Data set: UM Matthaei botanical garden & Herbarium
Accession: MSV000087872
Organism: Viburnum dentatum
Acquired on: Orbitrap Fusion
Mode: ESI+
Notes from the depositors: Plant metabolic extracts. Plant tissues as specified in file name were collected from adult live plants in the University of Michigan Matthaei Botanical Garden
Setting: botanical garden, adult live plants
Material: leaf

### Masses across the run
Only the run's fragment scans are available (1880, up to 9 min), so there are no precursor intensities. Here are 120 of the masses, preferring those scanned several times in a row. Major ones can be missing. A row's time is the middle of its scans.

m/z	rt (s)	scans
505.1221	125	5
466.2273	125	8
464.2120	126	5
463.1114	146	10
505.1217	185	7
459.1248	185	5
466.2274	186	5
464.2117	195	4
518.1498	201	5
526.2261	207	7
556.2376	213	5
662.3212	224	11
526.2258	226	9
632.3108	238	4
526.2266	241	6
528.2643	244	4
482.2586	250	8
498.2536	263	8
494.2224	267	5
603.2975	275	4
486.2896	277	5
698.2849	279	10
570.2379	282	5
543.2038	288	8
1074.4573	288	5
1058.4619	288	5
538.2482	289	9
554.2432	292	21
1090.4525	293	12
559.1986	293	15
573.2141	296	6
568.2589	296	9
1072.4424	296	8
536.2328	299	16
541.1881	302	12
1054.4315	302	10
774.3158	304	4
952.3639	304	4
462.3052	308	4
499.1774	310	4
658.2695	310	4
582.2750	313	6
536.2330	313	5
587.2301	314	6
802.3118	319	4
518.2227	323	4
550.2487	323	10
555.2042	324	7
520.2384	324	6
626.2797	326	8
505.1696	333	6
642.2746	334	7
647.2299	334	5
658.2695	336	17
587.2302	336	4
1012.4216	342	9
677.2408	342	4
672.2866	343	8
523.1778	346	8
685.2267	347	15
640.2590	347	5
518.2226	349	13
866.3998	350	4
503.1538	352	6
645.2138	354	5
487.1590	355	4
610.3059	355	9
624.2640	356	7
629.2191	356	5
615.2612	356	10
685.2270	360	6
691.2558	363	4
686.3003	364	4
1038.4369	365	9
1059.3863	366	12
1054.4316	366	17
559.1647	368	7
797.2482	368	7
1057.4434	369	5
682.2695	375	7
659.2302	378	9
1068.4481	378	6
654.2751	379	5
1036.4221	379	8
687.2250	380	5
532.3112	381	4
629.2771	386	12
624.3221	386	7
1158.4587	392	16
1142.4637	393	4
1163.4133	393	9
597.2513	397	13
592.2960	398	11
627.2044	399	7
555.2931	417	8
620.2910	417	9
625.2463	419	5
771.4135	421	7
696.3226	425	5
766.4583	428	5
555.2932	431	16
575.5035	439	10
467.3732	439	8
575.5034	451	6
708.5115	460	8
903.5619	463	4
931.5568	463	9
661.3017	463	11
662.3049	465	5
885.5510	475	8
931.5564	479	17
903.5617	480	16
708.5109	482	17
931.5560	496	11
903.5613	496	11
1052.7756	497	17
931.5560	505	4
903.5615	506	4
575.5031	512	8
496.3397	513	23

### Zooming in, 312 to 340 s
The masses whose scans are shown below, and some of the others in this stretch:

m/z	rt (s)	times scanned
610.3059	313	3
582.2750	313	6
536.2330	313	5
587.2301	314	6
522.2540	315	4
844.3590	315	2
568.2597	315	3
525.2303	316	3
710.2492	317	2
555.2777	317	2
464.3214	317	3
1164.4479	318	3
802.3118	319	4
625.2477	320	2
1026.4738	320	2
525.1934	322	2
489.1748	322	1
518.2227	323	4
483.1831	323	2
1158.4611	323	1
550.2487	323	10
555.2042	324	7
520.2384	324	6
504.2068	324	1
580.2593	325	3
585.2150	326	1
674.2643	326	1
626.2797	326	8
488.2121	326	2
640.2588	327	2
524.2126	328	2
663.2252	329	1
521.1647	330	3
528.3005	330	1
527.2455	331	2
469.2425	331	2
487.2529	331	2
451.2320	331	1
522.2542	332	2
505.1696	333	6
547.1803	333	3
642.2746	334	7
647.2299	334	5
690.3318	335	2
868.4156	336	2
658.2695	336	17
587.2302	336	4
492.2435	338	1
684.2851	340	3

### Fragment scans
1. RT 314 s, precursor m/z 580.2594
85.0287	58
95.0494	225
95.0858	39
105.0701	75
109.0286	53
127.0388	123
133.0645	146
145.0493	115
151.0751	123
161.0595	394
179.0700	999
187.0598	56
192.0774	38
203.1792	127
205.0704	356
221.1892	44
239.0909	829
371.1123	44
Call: Likely formula C25H38O14 ([M+NH4]+, ion C25H42NO14+). Class: Prenol lipids.
Possible structures for C25H38O14 [M+NH4]+ (probability):
- CC(=O)OC1C(OCC2=COC(OC(=O)CC(C)C)C3C2CC(OC(C)=O)C3(O)CO)OC(CO)C(O)C1O 0.09
- CC(=O)OCC1(O)C(O)CC2C(COC3OC(CO)C(O)C(O)C3OC(C)=O)=COC(OC(=O)CC(C)C)C21 0.06
- CC(=O)OC1C(O)C(CO)OC(OCC2=COC(OC(=O)CC(C)C)C3C2CC(OC(C)=O)C3(O)CO)C1O (in silico) 0.04
- other 0.81
Peak assignments:
- 85.0287 C4H5O2+
- 95.0494 C6H7O+
- 105.0701 C8H9+
- 109.0286 C6H5O2+
- 127.0388 C6H7O3+
- 133.0645 C9H9O+
- 145.0493 C6H9O4+
- 151.0751 C9H11O2+
- 187.0598 C8H11O5+
- 203.1792 C15H23+
- 205.0704 C8H13O6+
- 239.0909 C12H15O5+

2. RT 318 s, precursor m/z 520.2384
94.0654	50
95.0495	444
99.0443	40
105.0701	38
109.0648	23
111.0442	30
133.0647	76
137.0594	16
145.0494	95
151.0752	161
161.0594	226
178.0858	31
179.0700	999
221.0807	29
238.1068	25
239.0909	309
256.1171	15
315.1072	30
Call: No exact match. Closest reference: a known compound, CC(=O)OCC1(O)C(O)CC2C(COC3OC(CO)C(O)C(O)C3O)=COC(OC(=O)CC(C)C)C21 ([M+NH4]+ 538.2494), shifted by -18.0106 (-H2O). That gives C23H38NO12+. The formula is firmer than the structure.
Peak assignments:
- 94.0654 C6H8N+
- 95.0495 C6H7O+
- 105.0701 C8H9+
- 109.0648 C7H9O+
- 111.0442 C6H7O2+
- 133.0647 C9H9O+
- 137.0594 C8H9O2+
- 151.0752 C9H11O2+
- 178.0858 C10H12NO2+
- 221.0807 C12H13O4+
- 238.1068 C12H16NO4+
- 239.0909 C12H15O5+

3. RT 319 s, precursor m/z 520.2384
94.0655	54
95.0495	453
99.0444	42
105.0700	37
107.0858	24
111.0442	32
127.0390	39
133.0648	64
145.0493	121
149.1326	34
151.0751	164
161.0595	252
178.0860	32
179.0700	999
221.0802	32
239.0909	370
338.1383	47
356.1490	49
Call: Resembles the [M+NH4]+ spectrum of a known compound (CC(=O)OCC1(O)C(O)CC2C(COC3OC(CO)C(O)C(O)C3O)=COC(OC(=O)CC(C)C)C21, m/z 538.2494); the precursor differs by -H2O. Ion formula C23H38NO12+. The scaffold is a hypothesis.
Peak assignments:
- 94.0655 C6H8N+
- 95.0495 C6H7O+
- 105.0700 C8H9+
- 111.0442 C6H7O2+
- 133.0648 C9H9O+
- 151.0751 C9H11O2+
- 178.0860 C10H12NO2+
- 221.0802 C12H13O4+
- 239.0909 C12H15O5+

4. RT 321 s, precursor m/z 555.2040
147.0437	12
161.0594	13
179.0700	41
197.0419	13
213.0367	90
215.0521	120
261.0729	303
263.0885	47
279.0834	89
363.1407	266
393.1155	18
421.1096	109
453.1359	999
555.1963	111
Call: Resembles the [M+Na]+ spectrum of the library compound (CC(=O)OCC1(O)C(O)CC2C(COC3OC(CO)C(O)C(O)C3O)=COC(OC(=O)CC(C)C)C21, m/z 543.2048); the precursor differs by +C. Likely C24H36O13, observed as [M+Na]+. The formula is firmer than the structure.
Peak assignments:
- 213.0367 C7H10NaO6+
- 215.0521 C7H12NaO6+
- 261.0729 C12H14NaO5+
- 263.0885 C12H16NaO5+
- 279.0834 C12H16NaO6+
- 363.1407 C17H24NaO7+
- 453.1359 C19H26NaO11+

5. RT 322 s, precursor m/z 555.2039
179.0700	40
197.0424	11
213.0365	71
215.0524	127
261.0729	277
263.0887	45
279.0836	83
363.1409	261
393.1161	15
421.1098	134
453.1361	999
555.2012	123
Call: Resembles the [M+Na]+ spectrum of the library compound (CC(=O)OCC1(O)C(O)CC2C(COC3OC(CO)C(O)C(O)C3O)=COC(OC(=O)CC(C)C)C21, m/z 543.2048); the precursor differs by +C. Ion C24H36NaO13+, neutral C24H36O13. The scaffold is a hypothesis.
Peak assignments:
- 213.0365 C7H10NaO6+
- 215.0524 C7H12NaO6+
- 261.0729 C12H14NaO5+
- 263.0887 C12H16NaO5+
- 279.0836 C12H16NaO6+
- 363.1409 C17H24NaO7+
- 453.1361 C19H26NaO11+
- 555.2012 C24H36NaO13+ precursor

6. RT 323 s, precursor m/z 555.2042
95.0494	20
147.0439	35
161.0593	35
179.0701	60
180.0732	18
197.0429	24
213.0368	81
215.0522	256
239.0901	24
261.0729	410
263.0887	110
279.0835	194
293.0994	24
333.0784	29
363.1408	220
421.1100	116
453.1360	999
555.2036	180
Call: Level 3: related to the [M+Na]+ ion of a known compound, CC(=O)OCC1(O)C(O)CC2C(COC3OC(CO)C(O)C(O)C3O)=COC(OC(=O)CC(C)C)C21, with +C (+12.0000 Da). Likely C24H36O13, observed as [M+Na]+. The link is tentative.
Peak assignments:
- 95.0494 C6H7O+
- 213.0368 C7H10NaO6+
- 215.0522 C7H12NaO6+
- 239.0901 C10H16NaO5+
- 261.0729 C12H14NaO5+
- 263.0887 C12H16NaO5+
- 279.0835 C12H16NaO6+
- 363.1408 C17H24NaO7+
- 453.1360 C19H26NaO11+
- 555.2036 C24H36NaO13+ precursor

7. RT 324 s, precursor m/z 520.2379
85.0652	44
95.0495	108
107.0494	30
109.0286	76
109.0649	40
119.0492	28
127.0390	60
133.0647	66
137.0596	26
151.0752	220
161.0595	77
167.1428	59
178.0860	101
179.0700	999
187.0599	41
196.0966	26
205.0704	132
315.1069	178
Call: Likely formula C23H34O12 ([M+NH4]+, ion C23H38NO12+). Class: Prenol lipids.
Peak assignments:
- 85.0652 C5H9O+
- 95.0495 C6H7O+
- 109.0286 C6H5O2+
- 127.0390 C6H7O3+
- 133.0647 C9H9O+
- 151.0752 C9H11O2+
- 167.1428 C11H19O+
- 178.0860 C10H12NO2+
- 187.0599 C8H11O5+
- 205.0704 C8H13O6+
- 315.1069 C14H19O8+

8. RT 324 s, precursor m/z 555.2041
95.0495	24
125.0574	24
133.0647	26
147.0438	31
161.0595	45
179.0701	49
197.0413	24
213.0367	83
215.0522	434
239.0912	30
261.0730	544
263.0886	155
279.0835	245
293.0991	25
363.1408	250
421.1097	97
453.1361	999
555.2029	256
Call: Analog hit: a known compound | CC(=O)OCC1(O)C(O)CC2C(COC3OC(CO)C(O)C(O)C3O)=COC(OC(=O)CC(C)C)C21 | [M+Na]+ | delta +12.0000 | +C. Likely C24H36O13, observed as [M+Na]+. The scaffold is a hypothesis.
Peak assignments:
- 95.0495 C6H7O+
- 133.0647 C9H9O+
- 213.0367 C7H10NaO6+
- 215.0522 C7H12NaO6+
- 239.0912 C12H15O5+
- 261.0730 C12H14NaO5+
- 263.0886 C12H16NaO5+
- 279.0835 C12H16NaO6+
- 363.1408 C17H24NaO7+
- 453.1361 C19H26NaO11+
- 555.2029 C24H36NaO13+ precursor

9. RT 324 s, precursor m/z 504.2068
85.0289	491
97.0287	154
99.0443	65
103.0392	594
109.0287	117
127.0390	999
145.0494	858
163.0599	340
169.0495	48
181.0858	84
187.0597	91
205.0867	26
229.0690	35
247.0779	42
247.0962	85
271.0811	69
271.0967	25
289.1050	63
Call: Likely formula C22H30O12 ([M+NH4]+, ion C22H34NO12+). Class: Saccharolipids.
Peak assignments:
- 85.0289 C4H5O2+
- 97.0287 C5H5O2+
- 99.0443 C5H7O2+
- 103.0392 C4H7O3+
- 109.0287 C6H5O2+
- 127.0390 C6H7O3+
- 145.0494 C6H9O4+
- 163.0599 C6H11O5+
- 169.0495 C8H9O4+
- 181.0858 C10H13O3+
- 187.0597 C8H11O5+
- 247.0962 C14H15O4+
- 271.0811 C12H15O7+

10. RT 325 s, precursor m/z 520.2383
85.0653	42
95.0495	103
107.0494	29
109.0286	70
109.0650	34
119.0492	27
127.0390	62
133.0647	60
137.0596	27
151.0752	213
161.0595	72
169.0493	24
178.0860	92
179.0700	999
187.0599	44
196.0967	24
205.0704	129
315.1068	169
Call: Likely formula C23H34O12 ([M+NH4]+, ion C23H38NO12+). Class: Prenol lipids.
Peak assignments:
- 85.0653 C5H9O+
- 95.0495 C6H7O+
- 109.0286 C6H5O2+
- 127.0390 C6H7O3+
- 133.0647 C9H9O+
- 151.0752 C9H11O2+
- 178.0860 C10H12NO2+
- 187.0599 C8H11O5+
- 205.0704 C8H13O6+
- 315.1068 C14H19O8+

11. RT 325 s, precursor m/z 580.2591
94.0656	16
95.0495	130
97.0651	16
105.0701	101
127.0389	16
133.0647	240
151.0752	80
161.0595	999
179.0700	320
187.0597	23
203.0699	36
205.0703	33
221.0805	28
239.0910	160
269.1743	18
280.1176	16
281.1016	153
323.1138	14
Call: Tentatively CC(=O)OCC1(O)C(OC(C)=O)CC2C(COC3OC(CO)C(O)C(O)C3O)=COC(OC(=O)CC(C)C)C21 or a related isomer (C25H38O14, [M+NH4]+). Class: Prenol lipids.
Possible structures for C25H38O14 [M+NH4]+ (probability):
- CC(=O)OCC1(O)C(OC(C)=O)CC2C(COC3OC(CO)C(O)C(O)C3O)=COC(OC(=O)CC(C)C)C21 0.18
- other 0.82
Peak assignments:
- 95.0495 C6H7O+
- 105.0701 C8H9+
- 133.0647 C9H9O+
- 151.0752 C9H11O2+
- 239.0910 C12H15O5+
- 281.1016 C14H17O6+

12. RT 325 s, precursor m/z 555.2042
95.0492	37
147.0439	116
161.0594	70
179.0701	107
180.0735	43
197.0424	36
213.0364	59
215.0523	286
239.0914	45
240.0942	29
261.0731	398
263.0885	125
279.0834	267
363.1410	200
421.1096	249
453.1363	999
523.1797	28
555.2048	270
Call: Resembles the [M+Na]+ spectrum of a known compound (CC(=O)OCC1(O)C(O)CC2C(COC3OC(CO)C(O)C(O)C3O)=COC(OC(=O)CC(C)C)C21, m/z 543.2048); the precursor differs by +C. So [M+Na]+ of C24H36O13. The link is tentative.
Peak assignments:
- 95.0492 C6H7O+
- 213.0364 C7H10NaO6+
- 215.0523 C7H12NaO6+
- 239.0914 C12H15O5+
- 261.0731 C12H14NaO5+
- 263.0885 C12H16NaO5+
- 279.0834 C12H16NaO6+
- 363.1410 C17H24NaO7+
- 453.1363 C19H26NaO11+
- 555.2048 C24H36NaO13+ precursor

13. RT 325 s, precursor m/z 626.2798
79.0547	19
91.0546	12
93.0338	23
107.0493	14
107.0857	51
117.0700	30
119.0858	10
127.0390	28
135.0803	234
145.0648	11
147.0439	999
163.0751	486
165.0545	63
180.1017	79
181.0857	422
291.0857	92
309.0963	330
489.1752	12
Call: Tentatively CC(C)CC(=O)OC1OC=C(COC2OC(CO)C(O)C(O)C2OC(=O)C=Cc2ccc(O)cc2)C2CCC(O)(CO)C12 or a related isomer (C30H40O13, [M+NH4]+). Class: Prenol lipids.
Possible structures for C30H40O13 [M+NH4]+ (probability):
- CC(C)CC(=O)OC1OC=C(COC2OC(CO)C(O)C(O)C2OC(=O)C=Cc2ccc(O)cc2)C2CCC(O)(CO)C12 0.31
- CCC(C)C(=O)OC1OC=C(COC2OC(CO)C(O)C(O)C2OC(=O)C=Cc2ccc(O)cc2)C2CCC(O)(CO)C12 0.13
- other 0.56
Peak assignments:
- 107.0857 C8H11+
- 135.0803 C9H11O+
- 147.0439 C9H7O2+
- 163.0751 C10H11O2+
- 165.0545 C9H9O3+
- 180.1017 C10H14NO2+
- 181.0857 C10H13O3+
- 291.0857 C15H15O6+
- 309.0963 C15H17O7+

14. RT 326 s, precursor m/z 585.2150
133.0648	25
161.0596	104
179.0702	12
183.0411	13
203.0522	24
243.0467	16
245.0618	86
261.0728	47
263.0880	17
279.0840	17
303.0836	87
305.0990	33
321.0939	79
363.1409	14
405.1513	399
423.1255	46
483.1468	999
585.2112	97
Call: Elutes with scan 11, and together they fit one molecule, C25H38O14, as [M+NH4]+ there and [M+Na]+ here. Tentatively CC(=O)OCC1(O)C(OC(C)=O)CC2C(COC3OC(CO)C(O)C(O)C3O)=COC(OC(=O)CC(C)C)C21 or a related isomer (C25H38O14, [M+Na]+). Class: Prenol lipids.
Peak assignments:
- 261.0728 C12H14NaO5+
- 303.0836 C14H16NaO6+
- 321.0939 C14H18NaO7+
- 405.1513 C19H26NaO8+
- 423.1255 C18H24NaO10+
- 483.1468 C20H28NaO12+
- 585.2112 C25H38NaO14+ precursor

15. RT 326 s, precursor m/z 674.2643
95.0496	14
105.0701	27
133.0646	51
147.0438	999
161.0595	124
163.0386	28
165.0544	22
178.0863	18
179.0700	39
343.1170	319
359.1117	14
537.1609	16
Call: Best ion formula, uncertain: C30H44NO16+.
Peak assignments:
- 133.0646 C9H9O+
- 147.0438 C9H7O2+
- 343.1170 C19H19O6+

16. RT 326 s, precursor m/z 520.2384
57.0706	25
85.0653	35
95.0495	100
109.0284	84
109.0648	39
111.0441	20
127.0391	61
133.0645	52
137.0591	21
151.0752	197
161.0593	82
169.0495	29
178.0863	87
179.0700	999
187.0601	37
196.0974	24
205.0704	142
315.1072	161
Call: Likely formula C23H34O12 ([M+NH4]+, ion C23H38NO12+). Class: Prenol lipids.
Peak assignments:
- 95.0495 C6H7O+
- 109.0284 C6H5O2+
- 127.0391 C6H7O3+
- 133.0645 C9H9O+
- 151.0752 C9H11O2+
- 178.0863 C10H12NO2+
- 205.0704 C8H13O6+
- 315.1072 C14H19O8+

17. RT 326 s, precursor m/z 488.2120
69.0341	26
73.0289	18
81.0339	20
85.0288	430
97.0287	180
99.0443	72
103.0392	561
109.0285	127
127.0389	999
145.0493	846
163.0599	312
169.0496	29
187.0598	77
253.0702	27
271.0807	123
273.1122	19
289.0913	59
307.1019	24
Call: Level 3: related to the [M+NH4]+ ion of 2-(hydroxymethyl)-6-[[3,4,5-trihydroxy-6-(4-prop-2-enylphenoxy)oxan-2-yl]methoxy]oxane-3,4,5-triol, C=CCc1ccc(OC2OC(COC3OC(CO)C(O)C(O)C3O)C(O)C(O)C2O)cc1, with +C (+12.0000 Da). Formula C22H30O11, [M+NH4]+. Treat the relationship as a lead only.
Peak assignments:
- 69.0341 C4H5O+
- 73.0289 C3H5O2+
- 81.0339 C5H5O+
- 85.0288 C4H5O2+
- 97.0287 C5H5O2+
- 99.0443 C5H7O2+
- 103.0392 C4H7O3+
- 109.0285 C6H5O2+
- 127.0389 C6H7O3+
- 145.0493 C6H9O4+
- 163.0599 C6H11O5+
- 253.0702 C12H13O6+
- 271.0807 C12H15O7+
- 289.0913 C12H17O8+

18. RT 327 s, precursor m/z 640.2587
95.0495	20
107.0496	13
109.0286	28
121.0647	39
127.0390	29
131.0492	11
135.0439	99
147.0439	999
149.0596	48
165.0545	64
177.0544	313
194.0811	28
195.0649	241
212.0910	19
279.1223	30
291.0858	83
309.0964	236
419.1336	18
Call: Likely formula C30H38O14 ([M+NH4]+, ion C30H42NO14+). Class: Cinnamic acids and derivatives.
Peak assignments:
- 135.0439 C8H7O2+
- 147.0439 C9H7O2+
- 149.0596 C9H9O2+
- 165.0545 C9H9O3+
- 177.0544 C10H9O3+
- 195.0649 C10H11O4+
- 291.0858 C15H15O6+
- 309.0964 C15H17O7+

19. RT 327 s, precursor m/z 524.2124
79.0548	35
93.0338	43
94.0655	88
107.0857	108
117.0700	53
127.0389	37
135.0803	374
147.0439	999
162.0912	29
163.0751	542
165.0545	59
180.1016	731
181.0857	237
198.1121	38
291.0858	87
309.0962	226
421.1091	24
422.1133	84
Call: Composition C25H34NO11+; not identified further.
Peak assignments:
- 93.0338 C6H5O+
- 107.0857 C8H11+
- 117.0700 C9H9+
- 135.0803 C9H11O+
- 147.0439 C9H7O2+
- 163.0751 C10H11O2+
- 165.0545 C9H9O3+
- 180.1016 C10H14NO2+
- 181.0857 C10H13O3+
- 291.0858 C15H15O6+
- 309.0962 C15H17O7+

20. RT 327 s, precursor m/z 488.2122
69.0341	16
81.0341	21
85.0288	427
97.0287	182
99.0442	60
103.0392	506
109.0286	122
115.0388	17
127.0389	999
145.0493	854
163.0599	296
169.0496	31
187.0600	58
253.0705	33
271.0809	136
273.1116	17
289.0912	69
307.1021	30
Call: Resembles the [M+NH4]+ spectrum of 2-(hydroxymethyl)-6-[[3,4,5-trihydroxy-6-(4-prop-2-enylphenoxy)oxan-2-yl]methoxy]oxane-3,4,5-triol (C=CCc1ccc(OC2OC(COC3OC(CO)C(O)C(O)C3O)C(O)C(O)C2O)cc1, m/z 476.2126); the precursor differs by +C. That gives C22H30O11 ([M+NH4]+). The link is tentative.
Peak assignments:
- 69.0341 C4H5O+
- 81.0341 C5H5O+
- 85.0288 C4H5O2+
- 97.0287 C5H5O2+
- 99.0442 C5H7O2+
- 103.0392 C4H7O3+
- 109.0286 C6H5O2+
- 115.0388 C5H7O3+
- 127.0389 C6H7O3+
- 145.0493 C6H9O4+
- 163.0599 C6H11O5+
- 253.0705 C12H13O6+
- 271.0809 C12H15O7+
- 289.0912 C12H17O8+

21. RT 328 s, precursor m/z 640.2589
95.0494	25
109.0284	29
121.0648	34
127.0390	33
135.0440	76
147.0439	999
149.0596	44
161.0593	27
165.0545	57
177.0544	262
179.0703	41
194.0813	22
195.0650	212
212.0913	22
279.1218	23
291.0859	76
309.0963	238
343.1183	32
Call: Likely formula C30H38O14 ([M+NH4]+, ion C30H42NO14+). Class: Cinnamic acids and derivatives.
Peak assignments:
- 135.0440 C8H7O2+
- 147.0439 C9H7O2+
- 149.0596 C9H9O2+
- 165.0545 C9H9O3+
- 177.0544 C10H9O3+
- 195.0650 C10H11O4+
- 291.0859 C15H15O6+
- 309.0963 C15H17O7+

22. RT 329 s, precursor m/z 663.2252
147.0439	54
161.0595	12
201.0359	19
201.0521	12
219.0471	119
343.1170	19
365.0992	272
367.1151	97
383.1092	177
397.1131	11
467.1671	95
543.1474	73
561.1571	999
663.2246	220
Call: Likely formula C30H40O15 ([M+Na]+, ion C30H40NaO15+). Class: Prenol lipids.
Peak assignments:
- 147.0439 C9H7O2+
- 219.0471 C6H12NaO7+
- 365.0992 C19H18NaO6+
- 367.1151 C19H20NaO6+
- 383.1092 C19H20NaO7+
- 467.1671 C24H28NaO8+
- 543.1474 C25H28NaO12+
- 561.1571 C25H30NaO13+
- 663.2246 C30H40NaO15+ precursor

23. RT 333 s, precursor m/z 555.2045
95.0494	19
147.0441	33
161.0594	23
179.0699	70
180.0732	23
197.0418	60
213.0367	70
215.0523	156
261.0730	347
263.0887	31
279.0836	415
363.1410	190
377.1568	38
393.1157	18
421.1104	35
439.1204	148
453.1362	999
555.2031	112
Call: Level 3: related to the [M+Na]+ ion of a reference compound, CC(=O)OCC1(O)C(O)CC2C(COC3OC(CO)C(O)C(O)C3O)=COC(OC(=O)CC(C)C)C21, with +C (+12.0000 Da). Likely C24H36O13, observed as [M+Na]+. The formula is firmer than the structure.
Peak assignments:
- 95.0494 C6H7O+
- 213.0367 C7H10NaO6+
- 215.0523 C7H12NaO6+
- 261.0730 C12H14NaO5+
- 263.0887 C12H16NaO5+
- 279.0836 C12H16NaO6+
- 363.1410 C17H24NaO7+
- 453.1362 C19H26NaO11+
- 555.2031 C24H36NaO13+ precursor

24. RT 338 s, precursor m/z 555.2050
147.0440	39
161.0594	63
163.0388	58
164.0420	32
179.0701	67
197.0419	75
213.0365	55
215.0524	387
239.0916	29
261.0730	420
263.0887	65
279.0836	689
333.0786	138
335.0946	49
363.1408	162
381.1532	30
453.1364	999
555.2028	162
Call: Level 3: related to the [M+Na]+ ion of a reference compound, CC(=O)OCC1(O)C(O)CC2C(COC3OC(CO)C(O)C(O)C3O)=COC(OC(=O)CC(C)C)C21, with +C (+12.0000 Da). Formula C24H36O13, [M+Na]+. The scaffold is a hypothesis.
Peak assignments:
- 213.0365 C7H10NaO6+
- 215.0524 C7H12NaO6+
- 239.0916 C12H15O5+
- 261.0730 C12H14NaO5+
- 263.0887 C12H16NaO5+
- 279.0836 C12H16NaO6+
- 363.1408 C17H24NaO7+
- 453.1364 C19H26NaO11+
- 555.2028 C24H36NaO13+ precursor

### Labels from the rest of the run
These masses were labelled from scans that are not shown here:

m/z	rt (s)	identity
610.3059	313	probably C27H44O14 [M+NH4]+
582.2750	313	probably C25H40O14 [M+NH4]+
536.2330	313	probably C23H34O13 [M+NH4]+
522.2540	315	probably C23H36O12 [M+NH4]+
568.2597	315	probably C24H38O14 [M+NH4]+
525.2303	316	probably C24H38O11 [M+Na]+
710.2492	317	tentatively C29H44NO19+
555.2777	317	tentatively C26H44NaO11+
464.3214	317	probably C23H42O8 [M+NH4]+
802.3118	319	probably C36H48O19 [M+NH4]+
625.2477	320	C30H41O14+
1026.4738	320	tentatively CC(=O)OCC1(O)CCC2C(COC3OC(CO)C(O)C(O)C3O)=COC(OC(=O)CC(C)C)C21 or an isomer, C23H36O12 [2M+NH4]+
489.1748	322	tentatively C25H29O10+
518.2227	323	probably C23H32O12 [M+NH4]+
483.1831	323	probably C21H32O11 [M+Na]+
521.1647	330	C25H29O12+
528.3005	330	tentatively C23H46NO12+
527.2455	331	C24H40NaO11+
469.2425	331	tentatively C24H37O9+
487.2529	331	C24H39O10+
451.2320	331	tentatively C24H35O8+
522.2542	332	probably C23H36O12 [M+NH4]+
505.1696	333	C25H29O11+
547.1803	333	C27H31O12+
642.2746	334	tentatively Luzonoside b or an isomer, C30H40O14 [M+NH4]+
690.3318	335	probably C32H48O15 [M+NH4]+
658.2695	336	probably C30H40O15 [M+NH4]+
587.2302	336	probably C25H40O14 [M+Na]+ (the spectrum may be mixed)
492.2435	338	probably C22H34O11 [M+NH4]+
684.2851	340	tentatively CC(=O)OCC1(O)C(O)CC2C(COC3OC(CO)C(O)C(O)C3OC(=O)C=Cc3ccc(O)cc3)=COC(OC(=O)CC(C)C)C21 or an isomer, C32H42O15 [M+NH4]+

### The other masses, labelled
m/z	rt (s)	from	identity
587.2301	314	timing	probably [M+Na]+ of the molecule that gives 582.2750 (C25H40O14)
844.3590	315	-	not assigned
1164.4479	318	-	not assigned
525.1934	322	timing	probably [M+Na]+ of the molecule that gives 520.2384 (C23H34O12)
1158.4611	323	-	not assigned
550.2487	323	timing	probably [M+NH4]+ of the molecule that gives 555.2042 (C24H36O13)
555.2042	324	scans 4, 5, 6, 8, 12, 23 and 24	probably C24H36O13 [M+Na]+
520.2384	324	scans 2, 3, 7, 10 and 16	probably C23H34O12 [M+NH4]+
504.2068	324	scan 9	probably C22H30O12 [M+NH4]+
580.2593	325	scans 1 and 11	tentatively CC(=O)OCC1(O)C(OC(C)=O)CC2C(COC3OC(CO)C(O)C(O)C3O)=COC(OC(=O)CC(C)C)C21 or an isomer, C25H38O14 [M+NH4]+
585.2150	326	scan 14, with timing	probably [M+Na]+ of the molecule that gives 580.2593 (C25H38O14)
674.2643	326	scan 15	tentatively C30H44NO16+
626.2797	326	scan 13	tentatively CC(C)CC(=O)OC1OC=C(COC2OC(CO)C(O)C(O)C2OC(=O)C=Cc2ccc(O)cc2)C2CCC(O)(CO)C12 or an isomer, C30H40O13 [M+NH4]+
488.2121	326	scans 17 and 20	probably C22H30O11 [M+NH4]+
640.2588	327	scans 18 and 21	probably C30H38O14 [M+NH4]+
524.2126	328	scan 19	C25H34NO11+
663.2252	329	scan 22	probably C30H40O15 [M+Na]+
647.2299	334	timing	probably [M+Na]+ of the molecule that gives 642.2746 (tentatively Luzonoside b or an isomer)
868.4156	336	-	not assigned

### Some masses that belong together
- At 313 s, 2 masses probably come from one molecule, C25H40O14: 582.2750 [M+NH4]+ and 587.2301 [M+Na]+.
- At 324 s, 2 masses probably come from one molecule, C24H36O13: 555.2042 [M+Na]+ and 550.2487 [M+NH4]+.
- At 324 s, 2 masses probably come from one molecule, C23H34O12: 520.2384 [M+NH4]+ and 525.1934 [M+Na]+.
- At 325 s, 2 masses probably come from one molecule, tentatively CC(=O)OCC1(O)C(OC(C)=O)CC2C(COC3OC(CO)C(O)C(O)C3O)=COC(OC(=O)CC(C)C)C21 or an isomer (C25H38O14): 580.2593 [M+NH4]+ and 585.2150 [M+Na]+.
- At 334 s, 2 masses probably come from one molecule, tentatively Luzonoside b or an isomer (C30H40O14): 642.2746 [M+NH4]+ and 647.2299 [M+Na]+.